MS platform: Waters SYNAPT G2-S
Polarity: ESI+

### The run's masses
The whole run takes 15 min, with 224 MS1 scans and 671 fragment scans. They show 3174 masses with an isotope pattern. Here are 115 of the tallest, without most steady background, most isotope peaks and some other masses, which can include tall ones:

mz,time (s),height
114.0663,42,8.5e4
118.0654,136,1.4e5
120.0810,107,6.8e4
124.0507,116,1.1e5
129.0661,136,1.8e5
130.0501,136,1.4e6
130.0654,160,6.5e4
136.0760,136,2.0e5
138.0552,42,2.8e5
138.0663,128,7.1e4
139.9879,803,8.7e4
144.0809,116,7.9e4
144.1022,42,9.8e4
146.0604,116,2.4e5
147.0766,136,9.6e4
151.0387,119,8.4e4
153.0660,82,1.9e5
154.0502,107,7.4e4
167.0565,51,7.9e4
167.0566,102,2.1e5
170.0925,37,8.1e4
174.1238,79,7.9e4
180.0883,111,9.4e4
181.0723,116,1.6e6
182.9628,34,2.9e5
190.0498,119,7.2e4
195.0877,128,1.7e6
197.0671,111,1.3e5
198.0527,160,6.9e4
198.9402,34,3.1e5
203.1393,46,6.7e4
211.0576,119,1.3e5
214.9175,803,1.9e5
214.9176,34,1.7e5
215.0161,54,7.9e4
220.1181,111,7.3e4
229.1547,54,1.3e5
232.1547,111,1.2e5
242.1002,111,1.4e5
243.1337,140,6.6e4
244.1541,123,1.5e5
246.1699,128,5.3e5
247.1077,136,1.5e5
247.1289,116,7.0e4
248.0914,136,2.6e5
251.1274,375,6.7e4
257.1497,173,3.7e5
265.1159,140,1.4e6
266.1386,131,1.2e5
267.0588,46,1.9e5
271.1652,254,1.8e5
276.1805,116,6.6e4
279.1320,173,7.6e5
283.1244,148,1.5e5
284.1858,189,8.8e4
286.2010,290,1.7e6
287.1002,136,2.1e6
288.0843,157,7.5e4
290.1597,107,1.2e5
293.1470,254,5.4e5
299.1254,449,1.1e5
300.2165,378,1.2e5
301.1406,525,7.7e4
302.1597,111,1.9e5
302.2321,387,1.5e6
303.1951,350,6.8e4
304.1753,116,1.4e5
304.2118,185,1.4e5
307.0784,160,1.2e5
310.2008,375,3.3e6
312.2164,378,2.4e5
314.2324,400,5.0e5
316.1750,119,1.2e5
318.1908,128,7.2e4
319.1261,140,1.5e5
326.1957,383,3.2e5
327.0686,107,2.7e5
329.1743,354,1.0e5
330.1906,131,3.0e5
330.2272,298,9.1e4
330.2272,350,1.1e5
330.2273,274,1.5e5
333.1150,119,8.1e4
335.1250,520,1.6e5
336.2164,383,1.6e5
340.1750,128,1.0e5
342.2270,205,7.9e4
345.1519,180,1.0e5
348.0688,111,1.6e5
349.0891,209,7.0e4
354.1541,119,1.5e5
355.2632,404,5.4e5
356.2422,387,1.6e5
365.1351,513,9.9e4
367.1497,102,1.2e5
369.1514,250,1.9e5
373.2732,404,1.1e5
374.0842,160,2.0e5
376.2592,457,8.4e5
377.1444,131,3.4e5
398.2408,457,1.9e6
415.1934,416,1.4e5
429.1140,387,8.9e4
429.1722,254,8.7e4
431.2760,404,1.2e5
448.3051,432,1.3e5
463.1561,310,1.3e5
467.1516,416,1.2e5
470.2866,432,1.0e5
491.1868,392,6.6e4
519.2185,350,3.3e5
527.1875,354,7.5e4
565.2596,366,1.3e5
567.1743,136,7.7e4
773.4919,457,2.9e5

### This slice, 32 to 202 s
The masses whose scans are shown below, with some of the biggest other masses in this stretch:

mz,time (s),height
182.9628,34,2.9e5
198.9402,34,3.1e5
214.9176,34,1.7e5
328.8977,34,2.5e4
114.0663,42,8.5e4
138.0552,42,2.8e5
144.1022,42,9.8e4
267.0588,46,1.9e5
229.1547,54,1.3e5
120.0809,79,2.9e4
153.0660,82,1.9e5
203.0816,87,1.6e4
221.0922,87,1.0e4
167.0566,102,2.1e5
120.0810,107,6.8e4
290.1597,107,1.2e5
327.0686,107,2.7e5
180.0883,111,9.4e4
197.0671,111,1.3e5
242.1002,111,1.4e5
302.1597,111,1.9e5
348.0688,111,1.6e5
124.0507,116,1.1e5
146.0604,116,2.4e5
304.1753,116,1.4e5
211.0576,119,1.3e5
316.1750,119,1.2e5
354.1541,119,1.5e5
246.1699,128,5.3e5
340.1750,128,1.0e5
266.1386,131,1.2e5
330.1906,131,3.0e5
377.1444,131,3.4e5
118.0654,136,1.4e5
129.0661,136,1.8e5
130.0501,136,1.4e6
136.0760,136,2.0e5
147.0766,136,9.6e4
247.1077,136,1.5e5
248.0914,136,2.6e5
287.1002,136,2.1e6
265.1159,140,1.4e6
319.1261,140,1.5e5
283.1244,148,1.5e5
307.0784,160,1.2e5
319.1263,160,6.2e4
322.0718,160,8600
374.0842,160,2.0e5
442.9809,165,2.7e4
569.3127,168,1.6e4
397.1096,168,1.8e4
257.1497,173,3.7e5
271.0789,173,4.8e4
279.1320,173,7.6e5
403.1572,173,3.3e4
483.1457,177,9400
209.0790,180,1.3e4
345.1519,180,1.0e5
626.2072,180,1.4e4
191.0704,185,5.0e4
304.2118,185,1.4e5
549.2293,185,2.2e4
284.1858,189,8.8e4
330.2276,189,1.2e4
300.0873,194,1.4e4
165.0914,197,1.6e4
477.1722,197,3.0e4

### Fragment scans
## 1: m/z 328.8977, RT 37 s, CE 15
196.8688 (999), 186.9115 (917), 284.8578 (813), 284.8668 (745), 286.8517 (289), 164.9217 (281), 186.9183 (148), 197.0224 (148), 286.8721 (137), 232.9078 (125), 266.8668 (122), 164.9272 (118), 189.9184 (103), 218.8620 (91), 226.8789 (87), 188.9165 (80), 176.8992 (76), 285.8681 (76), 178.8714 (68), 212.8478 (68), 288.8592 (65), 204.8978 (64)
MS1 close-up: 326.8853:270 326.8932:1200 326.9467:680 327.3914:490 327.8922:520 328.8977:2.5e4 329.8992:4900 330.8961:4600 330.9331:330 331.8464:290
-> Mass differences fit C3H6 to 286.8517.

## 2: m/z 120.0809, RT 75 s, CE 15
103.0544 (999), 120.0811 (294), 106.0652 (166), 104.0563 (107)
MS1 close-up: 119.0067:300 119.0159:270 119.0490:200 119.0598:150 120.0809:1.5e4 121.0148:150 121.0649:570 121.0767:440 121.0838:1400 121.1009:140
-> Composition C8H10N+; not identified further.
Peak assignments: m/z 120.0811 C8H10N+ precursor | m/z 106.0652 C7H8N+ loss of CH2 | m/z 103.0544 C8H7+ loss of NH3

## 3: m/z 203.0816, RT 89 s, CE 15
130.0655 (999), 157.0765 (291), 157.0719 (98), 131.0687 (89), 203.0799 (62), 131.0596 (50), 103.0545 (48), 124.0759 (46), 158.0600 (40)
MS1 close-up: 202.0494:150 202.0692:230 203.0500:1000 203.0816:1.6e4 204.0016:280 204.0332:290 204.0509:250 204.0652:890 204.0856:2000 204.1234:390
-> Likely formula C11H10N2O2 ([M+H]+, ion C11H11N2O2+).
Peak assignments: m/z 203.0799 C11H11N2O2+ precursor | m/z 158.0600 C10H8NO+ loss of CH3NO | m/z 157.0765 C10H9N2+ loss of CH2O2 | m/z 131.0596 C8H7N2+ loss of C3H4O2 | m/z 130.0655 C9H8N+ loss of C2H3NO2 | m/z 103.0545 C8H7+

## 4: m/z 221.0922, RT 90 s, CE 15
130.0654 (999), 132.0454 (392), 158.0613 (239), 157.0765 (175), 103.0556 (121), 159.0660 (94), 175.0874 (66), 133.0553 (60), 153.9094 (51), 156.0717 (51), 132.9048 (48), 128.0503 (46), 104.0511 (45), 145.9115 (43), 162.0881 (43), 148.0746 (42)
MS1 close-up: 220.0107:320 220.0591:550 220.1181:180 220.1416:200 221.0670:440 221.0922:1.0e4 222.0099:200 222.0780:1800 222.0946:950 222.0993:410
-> Likely formula C11H12N2O3 ([M+H]+, ion C11H13N2O3+). Likely class: Indoles and derivatives.
Peak assignments: m/z 175.0874 C10H11N2O+ loss of CH2O2 | m/z 158.0613 C10H8NO+ loss of CH5NO2 | m/z 157.0765 C10H9N2+ loss of CH2O2 + H2O | m/z 148.0746 C9H10NO+ loss of C2H3NO2 | m/z 132.0454 C8H6NO+ loss of C3H7NO2 | m/z 130.0654 C9H8N+ loss of C2H5NO3 | m/z 128.0503 C9H6N+ loss of C2H7NO3 | m/z 103.0556 C8H7+
Chance of each structure for C11H12N2O3 [M+H]+: Oxindolylalanine, NC(CC1C(=O)Nc2ccccc21)C(=O)O 39% | 2-amino-3-(3-hydroxyindol-3-yl)propanoic acid, NC(CC1(O)C=Nc2ccccc21)C(=O)O 5% | 2-(3-amino-2-oxo-3,4-dihydro-1H-quinolin-4-yl)acetic acid, NC1C(=O)Nc2ccccc2C1CC(=O)O 4% | NC1CC2(O)C(O)c3ccccc3N2C1=O (in silico) 3% | not listed 49%

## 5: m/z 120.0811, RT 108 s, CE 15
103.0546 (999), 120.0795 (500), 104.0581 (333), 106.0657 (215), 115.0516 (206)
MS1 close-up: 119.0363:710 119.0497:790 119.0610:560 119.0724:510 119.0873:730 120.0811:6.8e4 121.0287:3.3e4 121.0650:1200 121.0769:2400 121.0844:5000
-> Composition C8H10N+; not identified further.
Peak assignments: m/z 120.0795 C8H10N+ precursor | m/z 106.0657 C7H8N+ loss of CH2 | m/z 103.0546 C8H7+ loss of NH3

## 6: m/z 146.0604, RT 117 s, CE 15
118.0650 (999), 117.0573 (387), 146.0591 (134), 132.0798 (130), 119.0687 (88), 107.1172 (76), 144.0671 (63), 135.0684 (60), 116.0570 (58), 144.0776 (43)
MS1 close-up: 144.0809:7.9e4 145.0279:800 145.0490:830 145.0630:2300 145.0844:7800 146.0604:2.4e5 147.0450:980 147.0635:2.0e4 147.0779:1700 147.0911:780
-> Composition C9H8NO+; not identified further. Possibly formed in the source.
Peak assignments: m/z 146.0591 C9H8NO+ precursor | m/z 118.0650 C8H8N+ loss of CO

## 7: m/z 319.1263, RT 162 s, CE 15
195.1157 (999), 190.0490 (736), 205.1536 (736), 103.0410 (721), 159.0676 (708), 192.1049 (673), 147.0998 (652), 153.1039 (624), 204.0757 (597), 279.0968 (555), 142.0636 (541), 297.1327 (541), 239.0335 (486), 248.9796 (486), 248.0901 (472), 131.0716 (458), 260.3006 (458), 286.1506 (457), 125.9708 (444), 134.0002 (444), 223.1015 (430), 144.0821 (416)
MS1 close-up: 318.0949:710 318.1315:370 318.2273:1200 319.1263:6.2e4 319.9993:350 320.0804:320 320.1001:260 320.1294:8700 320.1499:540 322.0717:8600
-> Composition C14H20N2NaO5+; not identified further. This scan alone may not settle the call.

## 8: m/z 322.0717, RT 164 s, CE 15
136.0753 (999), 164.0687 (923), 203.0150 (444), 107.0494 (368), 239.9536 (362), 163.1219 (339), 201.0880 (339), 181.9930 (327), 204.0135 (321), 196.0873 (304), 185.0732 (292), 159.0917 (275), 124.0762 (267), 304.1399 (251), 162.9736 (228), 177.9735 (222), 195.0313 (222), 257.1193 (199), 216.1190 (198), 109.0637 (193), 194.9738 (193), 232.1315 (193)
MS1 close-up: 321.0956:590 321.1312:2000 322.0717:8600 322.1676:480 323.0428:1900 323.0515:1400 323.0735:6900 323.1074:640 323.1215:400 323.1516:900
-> Not annotated.

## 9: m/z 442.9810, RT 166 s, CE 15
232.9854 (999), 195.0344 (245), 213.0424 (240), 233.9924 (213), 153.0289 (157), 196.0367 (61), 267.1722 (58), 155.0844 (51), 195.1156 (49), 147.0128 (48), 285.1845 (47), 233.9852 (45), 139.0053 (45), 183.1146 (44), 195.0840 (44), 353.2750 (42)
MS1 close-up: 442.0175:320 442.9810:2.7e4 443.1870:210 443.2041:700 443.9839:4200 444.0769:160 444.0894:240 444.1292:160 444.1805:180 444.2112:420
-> Reads as inorganic or metal-containing ion. This scan alone may not settle the call.

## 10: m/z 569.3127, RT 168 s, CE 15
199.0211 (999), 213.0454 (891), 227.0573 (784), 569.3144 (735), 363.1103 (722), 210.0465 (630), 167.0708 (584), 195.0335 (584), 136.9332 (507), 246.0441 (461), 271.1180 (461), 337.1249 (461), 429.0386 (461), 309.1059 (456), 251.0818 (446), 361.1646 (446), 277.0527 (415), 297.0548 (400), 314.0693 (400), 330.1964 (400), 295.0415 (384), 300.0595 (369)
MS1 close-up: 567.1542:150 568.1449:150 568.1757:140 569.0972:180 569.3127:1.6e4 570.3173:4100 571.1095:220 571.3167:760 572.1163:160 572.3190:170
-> Ion formula probably C24H50NaO13+. Another ion of the same compound would help confirm this.

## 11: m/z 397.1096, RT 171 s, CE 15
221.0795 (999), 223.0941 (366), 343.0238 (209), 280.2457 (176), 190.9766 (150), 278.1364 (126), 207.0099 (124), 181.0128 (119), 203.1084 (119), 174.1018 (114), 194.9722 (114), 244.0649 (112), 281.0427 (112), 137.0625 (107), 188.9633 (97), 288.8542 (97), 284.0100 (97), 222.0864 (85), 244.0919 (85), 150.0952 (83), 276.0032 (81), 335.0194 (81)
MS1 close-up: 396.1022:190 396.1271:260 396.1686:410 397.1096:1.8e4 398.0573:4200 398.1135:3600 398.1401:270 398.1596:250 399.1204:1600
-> Mass differences fit C6H8O6 to 221.0795.

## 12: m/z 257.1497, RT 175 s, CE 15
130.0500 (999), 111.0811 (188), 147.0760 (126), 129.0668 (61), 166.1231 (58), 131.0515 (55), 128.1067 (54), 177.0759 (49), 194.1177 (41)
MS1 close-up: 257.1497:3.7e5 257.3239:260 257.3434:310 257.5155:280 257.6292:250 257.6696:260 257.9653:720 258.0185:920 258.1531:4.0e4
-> Likely formula C12H20N2O4 ([M+H]+, ion C12H21N2O4+). Likely class: Carboxylic acids and derivatives.
Peak assignments: m/z 194.1177 C11H16NO2+ loss of CH5NO2 | m/z 166.1231 C10H16NO+ loss of C2H5NO3 | m/z 147.0760 C5H11N2O3+ | m/z 130.0500 C5H8NO3+ | m/z 129.0668 C5H9N2O2+ | m/z 128.1067 C7H14NO+ | m/z 111.0811 C7H11O+
Chance of each structure for C12H20N2O4 [M+H]+: C=CCCCCC(=O)NC(CCC(N)=O)C(=O)O (in silico) 8% | N(2)-[(2E)-3-methylhex-2-enoyl]-glutamine, CCCC(C)=CC(=O)NC(CCC(N)=O)C(=O)O 3% | not listed 89%

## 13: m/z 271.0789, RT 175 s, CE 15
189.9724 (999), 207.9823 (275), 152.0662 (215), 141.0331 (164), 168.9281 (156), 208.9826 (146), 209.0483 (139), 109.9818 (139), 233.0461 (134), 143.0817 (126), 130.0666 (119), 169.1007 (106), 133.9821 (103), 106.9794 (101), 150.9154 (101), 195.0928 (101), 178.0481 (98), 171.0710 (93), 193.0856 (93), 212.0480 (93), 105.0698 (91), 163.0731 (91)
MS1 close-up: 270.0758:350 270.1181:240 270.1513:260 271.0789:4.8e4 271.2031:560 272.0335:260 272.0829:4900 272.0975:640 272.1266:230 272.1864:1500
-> Ion formula probably C15H12NO4+. The selected precursor is its M+1 isotope peak.

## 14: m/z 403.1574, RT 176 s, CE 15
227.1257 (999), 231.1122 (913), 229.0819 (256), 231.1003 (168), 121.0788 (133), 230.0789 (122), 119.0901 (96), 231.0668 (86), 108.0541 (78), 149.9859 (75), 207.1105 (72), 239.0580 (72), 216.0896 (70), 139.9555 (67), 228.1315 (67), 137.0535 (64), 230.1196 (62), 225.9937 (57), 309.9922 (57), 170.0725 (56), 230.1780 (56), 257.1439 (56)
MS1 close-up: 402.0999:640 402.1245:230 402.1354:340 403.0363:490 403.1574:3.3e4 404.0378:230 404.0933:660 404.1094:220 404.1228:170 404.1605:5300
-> Composition C16H28NaO10+; not identified further. This scan alone may not settle the call. Some main peaks are unassigned, so the spectrum may be mixed.

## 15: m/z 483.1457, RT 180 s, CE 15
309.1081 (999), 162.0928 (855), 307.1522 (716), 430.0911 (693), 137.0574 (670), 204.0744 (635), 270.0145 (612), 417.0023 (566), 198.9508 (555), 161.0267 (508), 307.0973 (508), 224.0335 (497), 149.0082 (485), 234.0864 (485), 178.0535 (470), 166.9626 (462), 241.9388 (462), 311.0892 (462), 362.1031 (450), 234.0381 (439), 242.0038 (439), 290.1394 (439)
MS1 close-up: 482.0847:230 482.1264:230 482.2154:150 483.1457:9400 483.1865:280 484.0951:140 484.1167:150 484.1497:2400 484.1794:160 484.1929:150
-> Ion formula probably C20H28NaO12+. This scan alone may not settle the call.
Peak assignments: m/z 311.0892 C18H15O5+ | m/z 307.0973 C19H15O4+ | m/z 149.0082 C4H5O6+ | m/z 137.0574 C6H10NaO2+

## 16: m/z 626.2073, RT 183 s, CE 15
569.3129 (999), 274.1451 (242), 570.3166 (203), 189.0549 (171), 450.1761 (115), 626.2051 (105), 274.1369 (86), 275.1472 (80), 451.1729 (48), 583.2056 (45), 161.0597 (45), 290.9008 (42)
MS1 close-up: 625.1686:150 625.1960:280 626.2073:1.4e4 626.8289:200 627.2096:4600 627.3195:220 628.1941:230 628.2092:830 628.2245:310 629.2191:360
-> Composition C28H36NO15+; not identified further. This scan alone may not settle the call. Some main peaks are unassigned, so the spectrum may be mixed.

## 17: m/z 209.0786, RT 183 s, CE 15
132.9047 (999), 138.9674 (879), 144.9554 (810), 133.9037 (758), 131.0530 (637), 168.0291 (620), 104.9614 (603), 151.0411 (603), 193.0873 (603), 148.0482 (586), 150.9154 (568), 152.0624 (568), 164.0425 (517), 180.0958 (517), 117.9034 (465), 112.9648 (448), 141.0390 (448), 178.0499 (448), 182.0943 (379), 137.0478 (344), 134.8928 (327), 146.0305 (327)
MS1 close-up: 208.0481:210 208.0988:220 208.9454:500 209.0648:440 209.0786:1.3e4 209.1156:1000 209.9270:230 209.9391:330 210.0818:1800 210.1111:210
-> Ion formula probably C9H14NaO4+. Another ion of the same compound would help confirm this. Some main peaks are unassigned, so the spectrum may be mixed.

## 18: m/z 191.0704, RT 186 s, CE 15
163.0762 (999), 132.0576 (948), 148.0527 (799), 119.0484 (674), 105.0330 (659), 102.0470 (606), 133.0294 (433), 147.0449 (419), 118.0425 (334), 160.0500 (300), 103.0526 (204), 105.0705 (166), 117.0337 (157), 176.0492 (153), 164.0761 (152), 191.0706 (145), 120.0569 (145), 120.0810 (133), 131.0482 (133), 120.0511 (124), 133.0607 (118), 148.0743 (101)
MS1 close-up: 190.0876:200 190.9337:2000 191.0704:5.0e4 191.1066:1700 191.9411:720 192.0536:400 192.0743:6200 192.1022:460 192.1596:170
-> Level 4: C11H11O3+.
Peak assignments: m/z 191.0706 C11H11O3+ precursor | m/z 163.0762 C10H11O2+ loss of CO | m/z 147.0449 C9H7O2+ loss of C2H4O | m/z 133.0294 C8H5O2+ loss of C3H6O | m/z 131.0482 C9H7O+ loss of C2H4O2 | m/z 119.0484 C8H7O+ loss of C3H4O2 | m/z 117.0337 C8H5O+ loss of C3H6O2 | m/z 105.0705 C8H9+ loss of C3H2O3 | m/z 105.0330 C7H5O+ loss of C4H6O2

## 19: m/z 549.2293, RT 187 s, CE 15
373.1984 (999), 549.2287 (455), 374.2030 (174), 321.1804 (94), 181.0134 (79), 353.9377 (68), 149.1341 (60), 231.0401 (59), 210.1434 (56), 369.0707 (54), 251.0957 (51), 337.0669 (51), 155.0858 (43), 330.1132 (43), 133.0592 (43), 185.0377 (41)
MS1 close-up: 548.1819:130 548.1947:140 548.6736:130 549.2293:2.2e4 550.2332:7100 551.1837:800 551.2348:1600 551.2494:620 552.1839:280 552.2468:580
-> Ion formula probably C26H38NaO11+. This scan alone may not settle the call.
Peak assignments: m/z 549.2287 C26H38NaO11+ precursor | m/z 373.1984 C20H30NaO5+ | m/z 321.1804 C20H26NaO2+ | m/z 181.0134 C8H5O5+ | m/z 155.0858 C12H11+

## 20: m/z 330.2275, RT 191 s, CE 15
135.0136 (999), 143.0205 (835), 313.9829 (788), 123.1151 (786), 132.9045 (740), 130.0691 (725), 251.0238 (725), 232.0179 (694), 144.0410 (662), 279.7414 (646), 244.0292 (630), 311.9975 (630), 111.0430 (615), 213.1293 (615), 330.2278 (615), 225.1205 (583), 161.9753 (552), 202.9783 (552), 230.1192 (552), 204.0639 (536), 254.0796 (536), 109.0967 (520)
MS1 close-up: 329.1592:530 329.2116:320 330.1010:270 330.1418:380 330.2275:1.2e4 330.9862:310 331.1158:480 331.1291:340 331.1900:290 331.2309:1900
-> Ion formula probably C17H32NO5+. This scan alone may not settle the call. Some main peaks are unassigned, so the spectrum may be mixed.

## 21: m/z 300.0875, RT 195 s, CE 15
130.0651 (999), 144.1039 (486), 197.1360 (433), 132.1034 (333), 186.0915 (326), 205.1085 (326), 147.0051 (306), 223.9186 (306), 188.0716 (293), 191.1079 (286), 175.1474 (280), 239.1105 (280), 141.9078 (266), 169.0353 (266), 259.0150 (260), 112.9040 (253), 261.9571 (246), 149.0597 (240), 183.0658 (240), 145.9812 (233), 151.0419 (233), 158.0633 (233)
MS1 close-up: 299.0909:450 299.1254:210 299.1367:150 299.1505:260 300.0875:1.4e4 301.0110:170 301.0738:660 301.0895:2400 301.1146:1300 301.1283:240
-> Fragments with one fitting formula: 132.1034 C6H14NO2+, 130.0651 C9H8N+.

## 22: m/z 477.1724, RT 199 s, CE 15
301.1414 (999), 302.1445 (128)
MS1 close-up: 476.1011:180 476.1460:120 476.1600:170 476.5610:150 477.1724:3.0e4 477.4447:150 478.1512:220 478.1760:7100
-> [M+Na]+ of C22H30O10; a weak lead is alpha-CEHC glucuronide, Cc1c(C)c2c(c(C)c1OC1OC(C(=O)O)C(O)C(O)C1O)CCC(C)(CCC(=O)O)O2 or something close to it. Likely class: Organooxygen compounds.
Peak assignments: m/z 301.1414 C16H22NaO4+
Chance of each structure for C22H30O10 [M+Na]+: alpha-CEHC glucuronide, Cc1c(C)c2c(c(C)c1OC1OC(C(=O)O)C(O)C(O)C1O)CCC(C)(CCC(=O)O)O2 17% | not listed 83%

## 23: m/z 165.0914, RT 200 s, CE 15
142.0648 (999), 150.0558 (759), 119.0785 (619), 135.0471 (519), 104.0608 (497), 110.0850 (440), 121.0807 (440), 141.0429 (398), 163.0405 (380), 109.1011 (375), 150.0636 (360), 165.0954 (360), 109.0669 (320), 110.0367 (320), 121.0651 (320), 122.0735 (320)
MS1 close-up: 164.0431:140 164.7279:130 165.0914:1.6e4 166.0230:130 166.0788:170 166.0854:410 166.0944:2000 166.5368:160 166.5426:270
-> Likely formula C10H12O2 ([M+H]+, ion C10H13O2+). Some main peaks are unassigned, so the spectrum may be mixed.

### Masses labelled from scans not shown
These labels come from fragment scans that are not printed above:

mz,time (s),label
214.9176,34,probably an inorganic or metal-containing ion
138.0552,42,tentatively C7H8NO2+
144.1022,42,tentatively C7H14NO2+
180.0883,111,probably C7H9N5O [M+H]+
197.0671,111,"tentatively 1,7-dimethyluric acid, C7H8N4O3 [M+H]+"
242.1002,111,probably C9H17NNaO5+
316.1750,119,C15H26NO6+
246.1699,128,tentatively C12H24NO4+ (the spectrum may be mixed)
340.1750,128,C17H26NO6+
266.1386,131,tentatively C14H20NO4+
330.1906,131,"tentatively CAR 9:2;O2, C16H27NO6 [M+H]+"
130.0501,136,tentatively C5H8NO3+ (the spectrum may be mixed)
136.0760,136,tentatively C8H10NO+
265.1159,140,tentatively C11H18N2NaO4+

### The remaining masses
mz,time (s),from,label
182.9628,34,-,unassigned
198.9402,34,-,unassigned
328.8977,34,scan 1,unassigned
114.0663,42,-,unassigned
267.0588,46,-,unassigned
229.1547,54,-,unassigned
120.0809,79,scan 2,C8H10N+
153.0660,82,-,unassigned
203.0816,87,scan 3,probably C11H10N2O2 [M+H]+
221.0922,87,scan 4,probably C11H12N2O3 [M+H]+
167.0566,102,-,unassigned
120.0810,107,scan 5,C8H10N+
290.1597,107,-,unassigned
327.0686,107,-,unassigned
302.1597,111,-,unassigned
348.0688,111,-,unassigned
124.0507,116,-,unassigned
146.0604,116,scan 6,probably C9H8NO+
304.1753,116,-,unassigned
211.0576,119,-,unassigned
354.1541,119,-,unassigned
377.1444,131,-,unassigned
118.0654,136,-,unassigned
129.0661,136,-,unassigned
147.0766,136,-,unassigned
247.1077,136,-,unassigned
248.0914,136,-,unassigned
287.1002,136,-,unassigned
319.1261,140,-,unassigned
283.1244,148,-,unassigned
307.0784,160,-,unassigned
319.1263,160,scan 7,probably C14H20N2NaO5+
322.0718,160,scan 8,unassigned
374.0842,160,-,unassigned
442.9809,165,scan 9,probably an inorganic or metal-containing ion
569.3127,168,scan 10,tentatively C24H50NaO13+
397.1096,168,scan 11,unassigned
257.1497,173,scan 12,probably C12H20N2O4 [M+H]+
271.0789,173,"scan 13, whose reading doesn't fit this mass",unassigned
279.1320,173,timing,probably [M+Na]+ of the molecule that gives 257.1497 (C12H20N2O4)
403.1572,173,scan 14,probably C16H28NaO10+ (the spectrum may be mixed)
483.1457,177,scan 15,tentatively C20H28NaO12+
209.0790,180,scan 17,tentatively C9H14NaO4+ (the spectrum may be mixed)
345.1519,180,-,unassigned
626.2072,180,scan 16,probably C28H36NO15+ (the spectrum may be mixed)
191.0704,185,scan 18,C11H11O3+
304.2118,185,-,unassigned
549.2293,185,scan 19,tentatively C26H38NaO11+
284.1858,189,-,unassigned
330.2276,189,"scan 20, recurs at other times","tentatively C17H32NO5+ (the spectrum may be mixed) (perhaps background, or a peak's tail)"
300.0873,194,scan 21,unassigned
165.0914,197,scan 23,probably C10H12O2 [M+H]+ (the spectrum may be mixed)
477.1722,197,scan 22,"tentatively alpha-CEHC glucuronide or an isomer, C22H30O10 [M+Na]+"

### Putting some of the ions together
- At 173 s, 2 masses probably come from one molecule, C12H20N2O4: 257.1497 [M+H]+ and 279.1320 [M+Na]+.